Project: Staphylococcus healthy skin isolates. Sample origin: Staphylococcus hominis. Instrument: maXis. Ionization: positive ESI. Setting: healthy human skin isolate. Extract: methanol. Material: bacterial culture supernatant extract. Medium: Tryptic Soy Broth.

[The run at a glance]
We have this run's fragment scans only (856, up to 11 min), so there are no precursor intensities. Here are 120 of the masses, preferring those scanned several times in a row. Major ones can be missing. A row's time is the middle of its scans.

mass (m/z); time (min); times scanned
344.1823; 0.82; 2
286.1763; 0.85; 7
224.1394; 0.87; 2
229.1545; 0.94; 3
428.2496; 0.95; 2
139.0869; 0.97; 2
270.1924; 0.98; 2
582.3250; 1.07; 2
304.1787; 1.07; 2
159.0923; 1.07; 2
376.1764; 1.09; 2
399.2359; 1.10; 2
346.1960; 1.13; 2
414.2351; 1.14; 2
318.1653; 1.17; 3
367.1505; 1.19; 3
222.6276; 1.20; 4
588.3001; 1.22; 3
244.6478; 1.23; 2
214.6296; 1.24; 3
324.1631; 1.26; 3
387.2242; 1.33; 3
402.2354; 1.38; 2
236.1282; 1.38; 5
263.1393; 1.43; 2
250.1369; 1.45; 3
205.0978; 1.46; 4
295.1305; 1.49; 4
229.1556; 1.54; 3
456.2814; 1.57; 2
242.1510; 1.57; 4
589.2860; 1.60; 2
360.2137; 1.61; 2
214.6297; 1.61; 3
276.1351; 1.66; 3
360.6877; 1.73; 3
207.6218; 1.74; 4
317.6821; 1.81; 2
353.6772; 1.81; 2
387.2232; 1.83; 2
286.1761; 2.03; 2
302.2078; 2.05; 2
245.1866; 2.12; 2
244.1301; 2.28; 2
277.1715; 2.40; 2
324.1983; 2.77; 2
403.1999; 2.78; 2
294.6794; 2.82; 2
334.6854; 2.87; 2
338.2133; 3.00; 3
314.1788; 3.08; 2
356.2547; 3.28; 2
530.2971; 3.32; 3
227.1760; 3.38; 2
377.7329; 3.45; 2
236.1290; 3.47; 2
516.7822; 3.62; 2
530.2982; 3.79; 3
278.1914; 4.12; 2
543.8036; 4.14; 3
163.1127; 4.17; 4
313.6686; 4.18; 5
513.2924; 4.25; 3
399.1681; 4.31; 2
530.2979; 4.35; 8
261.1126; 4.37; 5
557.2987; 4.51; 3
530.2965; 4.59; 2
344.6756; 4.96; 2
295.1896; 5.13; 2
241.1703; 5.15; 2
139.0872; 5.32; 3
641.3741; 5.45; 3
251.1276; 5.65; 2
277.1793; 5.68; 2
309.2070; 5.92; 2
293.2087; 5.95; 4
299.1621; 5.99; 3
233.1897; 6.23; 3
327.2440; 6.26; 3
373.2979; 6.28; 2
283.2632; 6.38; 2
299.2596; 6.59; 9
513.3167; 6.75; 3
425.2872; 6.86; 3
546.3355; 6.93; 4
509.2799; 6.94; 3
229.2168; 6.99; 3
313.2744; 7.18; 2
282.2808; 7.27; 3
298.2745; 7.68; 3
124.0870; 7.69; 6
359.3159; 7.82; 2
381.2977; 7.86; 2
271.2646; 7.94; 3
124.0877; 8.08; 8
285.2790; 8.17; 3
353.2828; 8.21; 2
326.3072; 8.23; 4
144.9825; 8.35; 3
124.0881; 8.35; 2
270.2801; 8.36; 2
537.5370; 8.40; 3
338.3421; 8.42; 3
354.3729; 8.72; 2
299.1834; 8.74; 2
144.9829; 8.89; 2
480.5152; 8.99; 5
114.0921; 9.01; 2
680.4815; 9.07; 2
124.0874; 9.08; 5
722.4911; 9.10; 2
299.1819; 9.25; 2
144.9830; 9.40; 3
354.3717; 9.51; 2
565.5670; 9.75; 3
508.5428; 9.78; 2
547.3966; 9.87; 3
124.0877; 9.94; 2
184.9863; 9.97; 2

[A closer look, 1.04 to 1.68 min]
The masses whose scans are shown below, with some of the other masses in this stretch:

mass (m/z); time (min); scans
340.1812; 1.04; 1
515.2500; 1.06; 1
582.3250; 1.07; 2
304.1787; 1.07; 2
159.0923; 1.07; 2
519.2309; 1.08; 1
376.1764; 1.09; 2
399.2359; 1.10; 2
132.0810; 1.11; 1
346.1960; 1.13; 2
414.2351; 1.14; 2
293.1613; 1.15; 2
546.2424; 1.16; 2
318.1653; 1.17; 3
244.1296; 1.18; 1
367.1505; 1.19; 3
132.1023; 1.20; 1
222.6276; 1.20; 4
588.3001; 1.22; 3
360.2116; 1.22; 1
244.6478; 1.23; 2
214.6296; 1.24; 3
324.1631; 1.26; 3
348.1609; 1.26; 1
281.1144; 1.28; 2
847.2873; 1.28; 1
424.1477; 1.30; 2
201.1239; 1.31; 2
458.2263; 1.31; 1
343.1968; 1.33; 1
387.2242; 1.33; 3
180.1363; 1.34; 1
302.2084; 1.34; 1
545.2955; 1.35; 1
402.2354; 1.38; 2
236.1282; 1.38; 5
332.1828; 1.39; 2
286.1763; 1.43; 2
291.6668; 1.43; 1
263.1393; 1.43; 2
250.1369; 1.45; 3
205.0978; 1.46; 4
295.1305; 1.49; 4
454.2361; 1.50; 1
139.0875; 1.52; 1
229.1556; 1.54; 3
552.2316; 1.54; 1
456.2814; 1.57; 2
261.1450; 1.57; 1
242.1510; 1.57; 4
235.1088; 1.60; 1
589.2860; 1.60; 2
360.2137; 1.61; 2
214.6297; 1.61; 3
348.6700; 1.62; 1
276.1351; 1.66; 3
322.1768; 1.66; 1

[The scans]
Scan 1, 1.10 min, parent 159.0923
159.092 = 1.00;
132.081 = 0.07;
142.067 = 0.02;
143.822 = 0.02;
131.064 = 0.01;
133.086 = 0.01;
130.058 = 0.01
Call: C10H11N2+; most likely C10H10N2 as [M+H]+. No structure assigned.
Fragment ions: 159.092 = precursor | 132.081 = C9H10N+ (loss of HCN)
Candidates for C10H10N2 [M+H]+, with the chance of each: 16% N'-(2-prop-2-enylphenyl)methanediimine, C=CCc1ccccc1N=C=N | 5% 2-cyclopropyl-2-pyridin-2-ylacetonitrile, N#CC(c1ccccn1)C1CC1 | 5% 7-methyl-4-methylidene-3H-quinazoline, C=C1NC=Nc2cc(C)ccc21 | 74% not listed

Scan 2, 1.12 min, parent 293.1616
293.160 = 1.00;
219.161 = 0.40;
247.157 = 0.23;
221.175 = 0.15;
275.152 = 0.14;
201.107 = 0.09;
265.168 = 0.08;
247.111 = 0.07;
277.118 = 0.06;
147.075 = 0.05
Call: Ion formula probably C14H21N4O3+. This scan alone may not settle the call.
Fragment ions: 293.160 = precursor | 275.152 = C14H19N4O2+ (loss of H2O) | 265.168 = C13H21N4O2+ (loss of CO) | 247.157 = C13H19N4O+ (loss of CH2O2) | 221.175 = C12H21N4+ (loss of C2O3) | 219.161 = C12H19N4+ (loss of C2H2O3) | 147.075 = C5H11N2O3+

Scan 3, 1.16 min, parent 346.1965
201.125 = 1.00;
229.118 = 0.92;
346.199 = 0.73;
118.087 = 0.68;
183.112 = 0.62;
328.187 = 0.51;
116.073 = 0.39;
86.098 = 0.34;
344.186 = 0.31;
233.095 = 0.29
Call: [M+H]+ of C15H27N3O6; a weak lead is Glu-Val-Val, CC(C)C(NC(=O)C(NC(=O)C(N)CCC(=O)O)C(C)C)C(=O)O or something close to it.
Fragment ions: 346.199 = precursor | 328.187 = C15H26N3O5+ (loss of H2O) | 229.118 = C10H17N2O4+ | 201.125 = C9H17N2O3+ | 183.112 = C9H15N2O2+ | 118.087 = C5H12NO2+ | 86.098 = C5H12N+
Candidates for C15H27N3O6 [M+H]+, with the chance of each: 36% Glu-Val-Val, CC(C)C(NC(=O)C(NC(=O)C(N)CCC(=O)O)C(C)C)C(=O)O | 64% not listed

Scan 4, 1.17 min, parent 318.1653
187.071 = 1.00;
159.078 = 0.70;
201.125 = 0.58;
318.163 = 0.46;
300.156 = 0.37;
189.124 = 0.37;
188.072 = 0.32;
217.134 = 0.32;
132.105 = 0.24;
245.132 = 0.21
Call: Ion formula probably C13H24N3O6+. This scan alone may not settle the call.
Fragment ions: 318.163 = precursor | 300.156 = C13H22N3O5+ (loss of H2O) | 201.125 = C9H17N2O3+ | 189.124 = C8H17N2O3+ | 187.071 = C7H11N2O4+ | 159.078 = C6H11N2O3+
Candidates for C13H23N3O6 [M+H]+, with the chance of each: 11% Glu-Gly-Ile, CCC(C)C(NC(=O)CNC(=O)C(N)CCC(=O)O)C(=O)O | 3% Glu-Gly-Leu, CC(C)CC(NC(=O)CNC(=O)C(N)CCC(=O)O)C(=O)O | 86% not listed

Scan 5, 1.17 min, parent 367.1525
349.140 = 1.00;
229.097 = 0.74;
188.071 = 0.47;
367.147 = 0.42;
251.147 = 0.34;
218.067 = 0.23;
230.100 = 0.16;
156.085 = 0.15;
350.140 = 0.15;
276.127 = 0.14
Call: C17H23N2O7+; most likely C17H22N2O7 as [M+H]+. No structure assigned. This scan alone may not settle the call.
Fragment ions: 367.147 = precursor | 349.140 = C17H21N2O6+ (loss of H2O) | 229.097 = C13H13N2O2+ | 218.067 = C8H12NO6+ | 188.071 = C11H10NO2+

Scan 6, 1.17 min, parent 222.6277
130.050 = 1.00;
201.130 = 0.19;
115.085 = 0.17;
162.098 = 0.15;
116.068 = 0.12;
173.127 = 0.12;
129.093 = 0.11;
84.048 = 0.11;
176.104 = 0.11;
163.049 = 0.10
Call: No confident match or formula.

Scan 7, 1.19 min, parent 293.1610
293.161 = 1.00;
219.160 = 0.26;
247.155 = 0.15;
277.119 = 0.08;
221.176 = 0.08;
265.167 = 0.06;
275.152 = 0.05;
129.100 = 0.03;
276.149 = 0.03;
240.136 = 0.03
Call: Ion formula probably C14H21N4O3+.
Fragment ions: 275.152 = C14H19N4O2+ (loss of H2O) | 265.167 = C13H21N4O2+ (loss of CO) | 247.155 = C13H19N4O+ (loss of CH2O2) | 240.136 = C11H18N3O3+ (loss of C3H3N) | 221.176 = C12H21N4+ (loss of C2O3) | 219.160 = C12H19N4+ (loss of C2H2O3) | 129.100 = C6H13N2O+

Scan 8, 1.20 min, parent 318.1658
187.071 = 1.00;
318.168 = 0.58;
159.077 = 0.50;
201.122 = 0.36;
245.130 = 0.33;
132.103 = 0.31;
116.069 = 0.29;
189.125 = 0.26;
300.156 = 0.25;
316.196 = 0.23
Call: Ion formula probably C13H24N3O6+.
Fragment ions: 318.168 = precursor | 300.156 = C13H22N3O5+ (loss of H2O) | 201.122 = C9H17N2O3+ | 189.125 = C8H17N2O3+ | 187.071 = C7H11N2O4+ | 159.077 = C6H11N2O3+ | 132.103 = C6H14NO2+ | 116.069 = C5H10NO2+
Candidates for C13H23N3O6 [M+H]+, with the chance of each: 19% Gly-Glu-Ile, CCC(C)C(NC(=O)C(CCC(=O)O)NC(=O)CN)C(=O)O | 9% Gly-Glu-Leu, CC(C)CC(NC(=O)C(CCC(=O)O)NC(=O)CN)C(=O)O | 6% Glu-Gly-Ile, CCC(C)C(NC(=O)CNC(=O)C(N)CCC(=O)O)C(=O)O | 4% Glu-Gly-Leu, CC(C)CC(NC(=O)CNC(=O)C(N)CCC(=O)O)C(=O)O | 62% not listed

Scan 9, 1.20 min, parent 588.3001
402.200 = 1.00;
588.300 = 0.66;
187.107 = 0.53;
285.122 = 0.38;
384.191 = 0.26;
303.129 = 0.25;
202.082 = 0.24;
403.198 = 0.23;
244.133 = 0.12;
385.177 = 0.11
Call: Ion formula probably C24H42N7O10+.
Fragment ions: 588.300 = precursor | 187.107 = C8H15N2O3+

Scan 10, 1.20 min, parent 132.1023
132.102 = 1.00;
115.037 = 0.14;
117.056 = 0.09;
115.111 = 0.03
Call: Ion formula probably C6H14NO2+.

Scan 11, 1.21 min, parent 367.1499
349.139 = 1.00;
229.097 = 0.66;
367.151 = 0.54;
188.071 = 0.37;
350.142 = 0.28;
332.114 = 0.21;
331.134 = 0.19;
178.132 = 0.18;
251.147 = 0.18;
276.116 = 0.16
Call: C17H23N2O7+; most likely C17H22N2O7 as [M+H]+. No structure assigned. This scan alone may not settle the call.
Fragment ions: 367.151 = precursor | 349.139 = C17H21N2O6+ (loss of H2O) | 332.114 = C17H18NO6+ (loss of H2O + NH3) | 229.097 = C13H13N2O2+ | 188.071 = C11H10NO2+

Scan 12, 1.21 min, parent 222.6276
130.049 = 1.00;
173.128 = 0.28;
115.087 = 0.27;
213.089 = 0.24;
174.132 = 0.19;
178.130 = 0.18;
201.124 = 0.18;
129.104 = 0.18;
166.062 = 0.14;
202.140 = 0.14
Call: No confident match or formula.

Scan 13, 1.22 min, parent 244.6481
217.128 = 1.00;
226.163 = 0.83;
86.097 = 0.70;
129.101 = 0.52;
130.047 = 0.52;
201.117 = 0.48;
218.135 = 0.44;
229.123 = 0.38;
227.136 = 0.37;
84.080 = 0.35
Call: No confident match or formula.

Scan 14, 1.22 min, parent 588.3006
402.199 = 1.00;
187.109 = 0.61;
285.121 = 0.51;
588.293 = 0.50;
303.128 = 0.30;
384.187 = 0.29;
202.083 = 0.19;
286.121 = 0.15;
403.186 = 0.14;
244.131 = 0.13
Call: Ion formula probably C24H42N7O10+.
Fragment ions: 588.293 = precursor | 187.109 = C8H15N2O3+

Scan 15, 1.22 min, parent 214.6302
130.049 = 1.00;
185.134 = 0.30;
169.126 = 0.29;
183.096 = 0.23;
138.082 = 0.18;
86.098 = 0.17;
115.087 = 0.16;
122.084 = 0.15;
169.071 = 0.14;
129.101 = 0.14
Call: Unassigned.

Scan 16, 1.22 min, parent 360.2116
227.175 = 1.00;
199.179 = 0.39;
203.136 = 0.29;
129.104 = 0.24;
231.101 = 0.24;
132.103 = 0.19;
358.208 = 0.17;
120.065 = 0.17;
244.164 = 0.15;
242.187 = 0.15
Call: C16H30N3O6+; most likely C16H29N3O6 as [M+H]+. No structure assigned. This scan alone may not settle the call.
Fragment ions: 244.164 = C11H22N3O3+ | 242.187 = C12H24N3O2+ | 231.101 = C14H15O3+ | 227.175 = C12H23N2O2+ | 203.136 = C9H19N2O3+ | 199.179 = C11H23N2O+ | 132.103 = C6H14NO2+ | 129.104 = C6H13N2O+ | 120.065 = C4H10NO3+
Candidates for C16H29N3O6 [M+H]+, with the chance of each: 9% Leu-Leu-Asp, CC(C)CC(N)C(=O)NC(CC(C)C)C(=O)NC(CC(=O)O)C(=O)O | 8% Ile-Ile-Asp, CCC(C)C(N)C(=O)NC(C(=O)NC(CC(=O)O)C(=O)O)C(C)CC | 8% Leu-Ile-Asp, CCC(C)C(NC(=O)C(N)CC(C)C)C(=O)NC(CC(=O)O)C(=O)O | 8% Ile-Leu-Asp, CCC(C)C(N)C(=O)NC(CC(C)C)C(=O)NC(CC(=O)O)C(=O)O | 67% not listed

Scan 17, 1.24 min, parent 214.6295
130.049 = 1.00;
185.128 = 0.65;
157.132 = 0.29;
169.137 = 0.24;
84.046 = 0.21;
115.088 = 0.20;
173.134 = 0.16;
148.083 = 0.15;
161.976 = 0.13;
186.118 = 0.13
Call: Unassigned.

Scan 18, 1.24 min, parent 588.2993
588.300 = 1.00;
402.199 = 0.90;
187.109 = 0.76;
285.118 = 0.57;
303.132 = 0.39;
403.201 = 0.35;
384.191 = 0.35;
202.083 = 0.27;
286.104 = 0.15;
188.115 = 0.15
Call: Ion formula probably C24H42N7O10+.
Fragment ions: 588.300 = precursor | 187.109 = C8H15N2O3+

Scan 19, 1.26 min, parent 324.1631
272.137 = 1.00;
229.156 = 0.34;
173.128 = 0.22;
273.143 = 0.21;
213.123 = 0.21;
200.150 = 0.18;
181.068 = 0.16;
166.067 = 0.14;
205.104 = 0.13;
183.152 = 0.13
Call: Unassigned.

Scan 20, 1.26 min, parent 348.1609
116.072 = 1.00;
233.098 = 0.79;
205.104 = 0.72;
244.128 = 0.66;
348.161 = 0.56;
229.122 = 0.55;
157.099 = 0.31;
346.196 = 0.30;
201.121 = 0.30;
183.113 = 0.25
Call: Ion formula probably C14H26N3O5S+.
Fragment ions: 348.161 = precursor | 244.128 = C10H18N3O4+ | 205.104 = C13H17S+ | 201.121 = C9H17N2O3+ | 183.113 = C9H15N2O2+ | 157.099 = C12H13+ | 116.072 = C5H10NO2+
Candidates for C14H25N3O5S [M+H]+, with the chance of each: 14% Thr-Met-Pro, CSCCC(NC(=O)C(N)C(C)O)C(=O)N1CCCC1C(=O)O | 86% not listed

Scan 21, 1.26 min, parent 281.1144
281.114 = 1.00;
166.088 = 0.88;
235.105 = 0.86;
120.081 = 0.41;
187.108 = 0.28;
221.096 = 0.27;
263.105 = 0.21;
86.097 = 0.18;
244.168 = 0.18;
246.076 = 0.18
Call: Ion formula probably C13H17N2O5+.

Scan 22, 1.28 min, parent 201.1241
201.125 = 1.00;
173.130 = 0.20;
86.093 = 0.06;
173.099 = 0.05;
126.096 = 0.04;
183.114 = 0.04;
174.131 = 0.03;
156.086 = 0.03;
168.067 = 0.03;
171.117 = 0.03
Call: The ion is C9H17N2O3+. This scan alone may not settle the call.

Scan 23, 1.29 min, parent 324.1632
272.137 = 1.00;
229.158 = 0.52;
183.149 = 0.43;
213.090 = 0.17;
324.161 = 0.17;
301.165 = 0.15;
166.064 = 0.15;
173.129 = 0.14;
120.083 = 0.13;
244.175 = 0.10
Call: No confident match or formula.

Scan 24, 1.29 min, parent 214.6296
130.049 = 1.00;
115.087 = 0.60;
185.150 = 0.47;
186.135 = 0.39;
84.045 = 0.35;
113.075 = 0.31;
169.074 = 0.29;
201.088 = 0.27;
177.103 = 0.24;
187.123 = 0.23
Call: Unassigned.

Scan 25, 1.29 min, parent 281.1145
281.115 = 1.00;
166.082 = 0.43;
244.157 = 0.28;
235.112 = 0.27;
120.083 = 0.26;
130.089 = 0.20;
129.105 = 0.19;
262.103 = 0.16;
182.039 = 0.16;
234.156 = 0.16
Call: The ion is C13H17N2O5+. This scan alone may not settle the call.

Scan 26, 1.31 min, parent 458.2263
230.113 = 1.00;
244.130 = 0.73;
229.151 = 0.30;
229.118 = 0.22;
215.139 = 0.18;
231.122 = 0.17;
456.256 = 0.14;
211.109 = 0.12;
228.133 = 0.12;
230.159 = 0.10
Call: C19H32N5O8+; most likely C19H31N5O8 as [M+H]+. No structure assigned.
Fragment ions: 230.159 = C9H20N5O2+ | 230.113 = C9H16N3O4+ | 229.118 = C10H17N2O4+ | 228.133 = C10H18N3O3+ | 215.139 = C10H19N2O3+
Candidates for C19H31N5O8 [M+H]+, with the chance of each: 16% CC(C)C(NC(=O)C(N)CCC(=O)O)C(=O)N1CCCC1C(=O)NC(CC(N)=O)C(=O)O (in silico) | 84% not listed

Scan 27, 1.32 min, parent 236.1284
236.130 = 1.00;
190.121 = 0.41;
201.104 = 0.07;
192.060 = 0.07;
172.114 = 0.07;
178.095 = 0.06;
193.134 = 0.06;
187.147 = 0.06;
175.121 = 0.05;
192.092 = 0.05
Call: Ion formula probably C13H18NO3+.

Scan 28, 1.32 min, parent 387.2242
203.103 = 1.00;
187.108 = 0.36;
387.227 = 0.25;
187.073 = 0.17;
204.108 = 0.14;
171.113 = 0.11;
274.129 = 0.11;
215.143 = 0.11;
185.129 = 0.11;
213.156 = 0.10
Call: C17H31N4O6+; most likely C17H30N4O6 as [M+H]+. No structure assigned. This scan alone may not settle the call.
Fragment ions: 387.227 = precursor | 274.129 = C12H20NO6+ | 215.143 = C15H19O+ | 203.103 = C8H15N2O4+ | 187.108 = C8H15N2O3+ | 187.073 = C7H11N2O4+ | 185.129 = C9H17N2O2+ | 171.113 = C8H15N2O2+

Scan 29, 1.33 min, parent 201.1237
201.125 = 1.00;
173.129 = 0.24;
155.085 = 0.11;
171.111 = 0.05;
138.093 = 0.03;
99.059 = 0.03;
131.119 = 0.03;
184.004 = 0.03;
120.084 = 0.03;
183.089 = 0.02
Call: C9H17N2O3+; most likely C9H16N2O3 as [M+H]+. No structure assigned. Class: Carboxylic acids and derivatives. This scan alone may not settle the call.
Fragment ions: 201.125 = precursor | 173.129 = C8H17N2O2+ (loss of CO) | 171.111 = C8H15N2O2+ (loss of CH2O) | 131.119 = C6H15N2O+ (loss of C3H2O2)
Candidates for C9H16N2O3 [M+H]+, with the chance of each: 29% CC(C)CC1N=C(O)C(CO)N=C1O | 14% Cyclo-(Ile-Ser), CCC(C)C1NC(=O)C(CO)NC1=O | 5% 1,3-diethyl-6-(hydroxymethyl)piperazine-2,5-dione, CCC1NC(=O)C(CO)N(CC)C1=O | 52% not listed

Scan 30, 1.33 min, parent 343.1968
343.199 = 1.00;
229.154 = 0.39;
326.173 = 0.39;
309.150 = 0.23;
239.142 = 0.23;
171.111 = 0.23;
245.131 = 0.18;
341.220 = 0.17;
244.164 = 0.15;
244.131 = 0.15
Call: Ion formula probably C15H27N4O5+. This scan alone may not settle the call.
Fragment ions: 343.199 = precursor | 326.173 = C15H24N3O5+ (loss of NH3) | 244.164 = C11H22N3O3+ (loss of C4H5NO2) | 244.131 = C10H18N3O4+ (loss of C5H9NO) | 229.154 = C11H21N2O3+ | 171.111 = C8H15N2O2+

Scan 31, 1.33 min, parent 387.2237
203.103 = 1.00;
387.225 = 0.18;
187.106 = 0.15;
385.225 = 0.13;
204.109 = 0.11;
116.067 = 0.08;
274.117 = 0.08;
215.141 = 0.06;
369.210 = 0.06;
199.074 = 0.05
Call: C17H31N4O6+; most likely C17H30N4O6 as [M+H]+. No structure assigned. Class: Polypeptides. This scan alone may not settle the call.
Fragment ions: 387.225 = precursor | 369.210 = C17H29N4O5+ (loss of H2O) | 274.117 = C14H16N3O3+ | 203.103 = C8H15N2O4+ | 187.106 = C8H15N2O3+

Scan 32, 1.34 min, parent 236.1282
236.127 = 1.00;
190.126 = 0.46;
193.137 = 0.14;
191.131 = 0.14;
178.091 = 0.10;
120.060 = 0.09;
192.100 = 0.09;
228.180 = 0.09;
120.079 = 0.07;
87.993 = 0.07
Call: Ion formula probably C13H18NO3+.

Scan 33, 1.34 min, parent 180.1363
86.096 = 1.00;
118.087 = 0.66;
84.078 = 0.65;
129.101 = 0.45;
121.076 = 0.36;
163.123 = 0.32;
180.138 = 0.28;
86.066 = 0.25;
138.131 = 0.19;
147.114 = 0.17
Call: Ion formula probably C11H18NO+. This scan alone may not settle the call. Some main peaks are unassigned, so the spectrum may be mixed.

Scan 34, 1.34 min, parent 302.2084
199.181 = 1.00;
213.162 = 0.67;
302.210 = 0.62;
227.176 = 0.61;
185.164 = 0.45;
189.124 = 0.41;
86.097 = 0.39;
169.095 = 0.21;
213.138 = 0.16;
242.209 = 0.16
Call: Neutral losses: C2H5NO2 to 227.176. Low-mass fragments fit 86.097 C5H12N+. Often a marker: 86.097 (leucine or isoleucine immonium); isomers are possible.

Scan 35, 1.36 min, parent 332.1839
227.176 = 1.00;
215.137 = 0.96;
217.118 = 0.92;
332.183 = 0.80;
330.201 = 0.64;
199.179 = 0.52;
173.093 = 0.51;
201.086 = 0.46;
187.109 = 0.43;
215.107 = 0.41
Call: Unknown.

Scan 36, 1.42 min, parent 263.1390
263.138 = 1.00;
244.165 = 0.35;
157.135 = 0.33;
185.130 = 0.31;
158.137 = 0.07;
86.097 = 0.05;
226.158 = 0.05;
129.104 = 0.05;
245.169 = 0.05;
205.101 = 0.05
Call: Low-mass fragments fit 129.104 C6H13N2O+, 86.097 C5H12N+. Often a marker: 86.097 (leucine or isoleucine immonium); isomers are possible.

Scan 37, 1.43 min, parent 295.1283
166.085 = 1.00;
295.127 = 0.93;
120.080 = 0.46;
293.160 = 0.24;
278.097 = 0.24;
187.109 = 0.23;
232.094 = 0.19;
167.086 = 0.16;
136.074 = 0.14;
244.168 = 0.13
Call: [M+H]+ of C14H18N2O5; best candidate, uncertain: Glutamylphenylalanine, NC(CCC(=O)NC(Cc1ccccc1)C(=O)O)C(=O)O. Class: Carboxylic acids and derivatives.
Fragment ions: 295.127 = precursor | 232.094 = C13H14NO3+ (loss of CH5NO2) | 187.109 = C8H15N2O3+ | 166.085 = C9H12NO2+ | 136.074 = C8H10NO+ | 120.080 = C8H10N+
Candidates for C14H18N2O5 [M+H]+, with the chance of each: 58% Glutamylphenylalanine, NC(CCC(=O)NC(Cc1ccccc1)C(=O)O)C(=O)O | 42% not listed

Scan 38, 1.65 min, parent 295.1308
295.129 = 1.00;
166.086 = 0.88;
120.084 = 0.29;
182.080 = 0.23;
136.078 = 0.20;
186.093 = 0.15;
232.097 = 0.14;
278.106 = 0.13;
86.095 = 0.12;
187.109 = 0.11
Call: [M+H]+ of C14H18N2O5; best candidate, uncertain: Glutamylphenylalanine, NC(CCC(=O)NC(Cc1ccccc1)C(=O)O)C(=O)O. Class: Carboxylic acids and derivatives.
Fragment ions: 295.129 = precursor | 232.097 = C13H14NO3+ (loss of CH5NO2) | 187.109 = C8H15N2O3+ | 186.093 = C12H12NO+ | 182.080 = C9H12NO3+ | 166.086 = C9H12NO2+ | 86.095 = C5H12N+
Candidates for C14H18N2O5 [M+H]+, with the chance of each: 58% Glutamylphenylalanine, NC(CCC(=O)NC(Cc1ccccc1)C(=O)O)C(=O)O | 42% not listed

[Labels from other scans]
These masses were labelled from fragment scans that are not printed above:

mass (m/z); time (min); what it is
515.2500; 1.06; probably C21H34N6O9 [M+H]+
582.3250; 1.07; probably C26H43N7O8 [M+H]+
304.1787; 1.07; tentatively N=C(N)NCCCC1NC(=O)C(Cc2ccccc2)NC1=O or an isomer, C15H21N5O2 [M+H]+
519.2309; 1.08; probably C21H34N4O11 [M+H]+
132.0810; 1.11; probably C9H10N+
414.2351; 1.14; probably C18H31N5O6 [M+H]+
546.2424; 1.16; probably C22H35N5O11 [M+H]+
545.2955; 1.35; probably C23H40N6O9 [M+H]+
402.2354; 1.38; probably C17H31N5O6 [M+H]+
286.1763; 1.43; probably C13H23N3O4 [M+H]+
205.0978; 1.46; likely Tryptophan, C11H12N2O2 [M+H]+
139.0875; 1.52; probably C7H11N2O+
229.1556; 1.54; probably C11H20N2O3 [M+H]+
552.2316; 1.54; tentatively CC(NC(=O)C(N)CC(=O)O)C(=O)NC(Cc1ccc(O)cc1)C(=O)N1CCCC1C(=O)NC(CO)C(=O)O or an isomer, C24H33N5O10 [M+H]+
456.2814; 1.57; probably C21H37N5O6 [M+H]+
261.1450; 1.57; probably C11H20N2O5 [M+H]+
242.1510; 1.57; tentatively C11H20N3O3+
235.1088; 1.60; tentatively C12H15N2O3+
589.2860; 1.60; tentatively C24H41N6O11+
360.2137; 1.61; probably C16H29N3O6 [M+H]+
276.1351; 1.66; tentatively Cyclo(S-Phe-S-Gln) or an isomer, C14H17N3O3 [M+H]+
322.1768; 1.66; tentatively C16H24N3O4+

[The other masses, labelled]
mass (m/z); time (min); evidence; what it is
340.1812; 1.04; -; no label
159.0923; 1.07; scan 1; probably C10H10N2 [M+H]+
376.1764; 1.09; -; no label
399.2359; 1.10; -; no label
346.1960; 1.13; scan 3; tentatively Glu-Val-Val or an isomer, C15H27N3O6 [M+H]+
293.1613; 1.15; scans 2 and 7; tentatively C14H21N4O3+
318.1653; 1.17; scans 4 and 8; tentatively C13H24N3O6+
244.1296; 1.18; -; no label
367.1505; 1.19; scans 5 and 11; probably C17H22N2O7 [M+H]+
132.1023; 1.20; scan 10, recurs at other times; tentatively C6H14NO2+ (perhaps background, or a peak's tail)
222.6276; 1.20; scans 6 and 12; no label
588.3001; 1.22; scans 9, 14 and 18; tentatively C24H42N7O10+
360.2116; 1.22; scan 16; probably C16H29N3O6 [M+H]+
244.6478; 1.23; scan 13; no label
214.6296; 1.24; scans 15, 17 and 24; no label
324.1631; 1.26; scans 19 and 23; no label
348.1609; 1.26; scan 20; tentatively C14H26N3O5S+
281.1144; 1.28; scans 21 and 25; tentatively C13H17N2O5+
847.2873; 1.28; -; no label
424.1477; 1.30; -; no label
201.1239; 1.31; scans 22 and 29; probably C9H16N2O3 [M+H]+
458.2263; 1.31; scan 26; probably C19H31N5O8 [M+H]+
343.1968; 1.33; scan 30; tentatively C15H27N4O5+
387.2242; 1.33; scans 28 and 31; probably C17H30N4O6 [M+H]+
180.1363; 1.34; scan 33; tentatively C11H18NO+ (the spectrum may be mixed)
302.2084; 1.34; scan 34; no label
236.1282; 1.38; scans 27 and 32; tentatively C13H18NO3+
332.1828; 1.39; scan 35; no label
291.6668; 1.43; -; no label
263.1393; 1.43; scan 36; no label
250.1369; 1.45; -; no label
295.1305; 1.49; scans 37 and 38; tentatively Glutamylphenylalanine, C14H18N2O5 [M+H]+
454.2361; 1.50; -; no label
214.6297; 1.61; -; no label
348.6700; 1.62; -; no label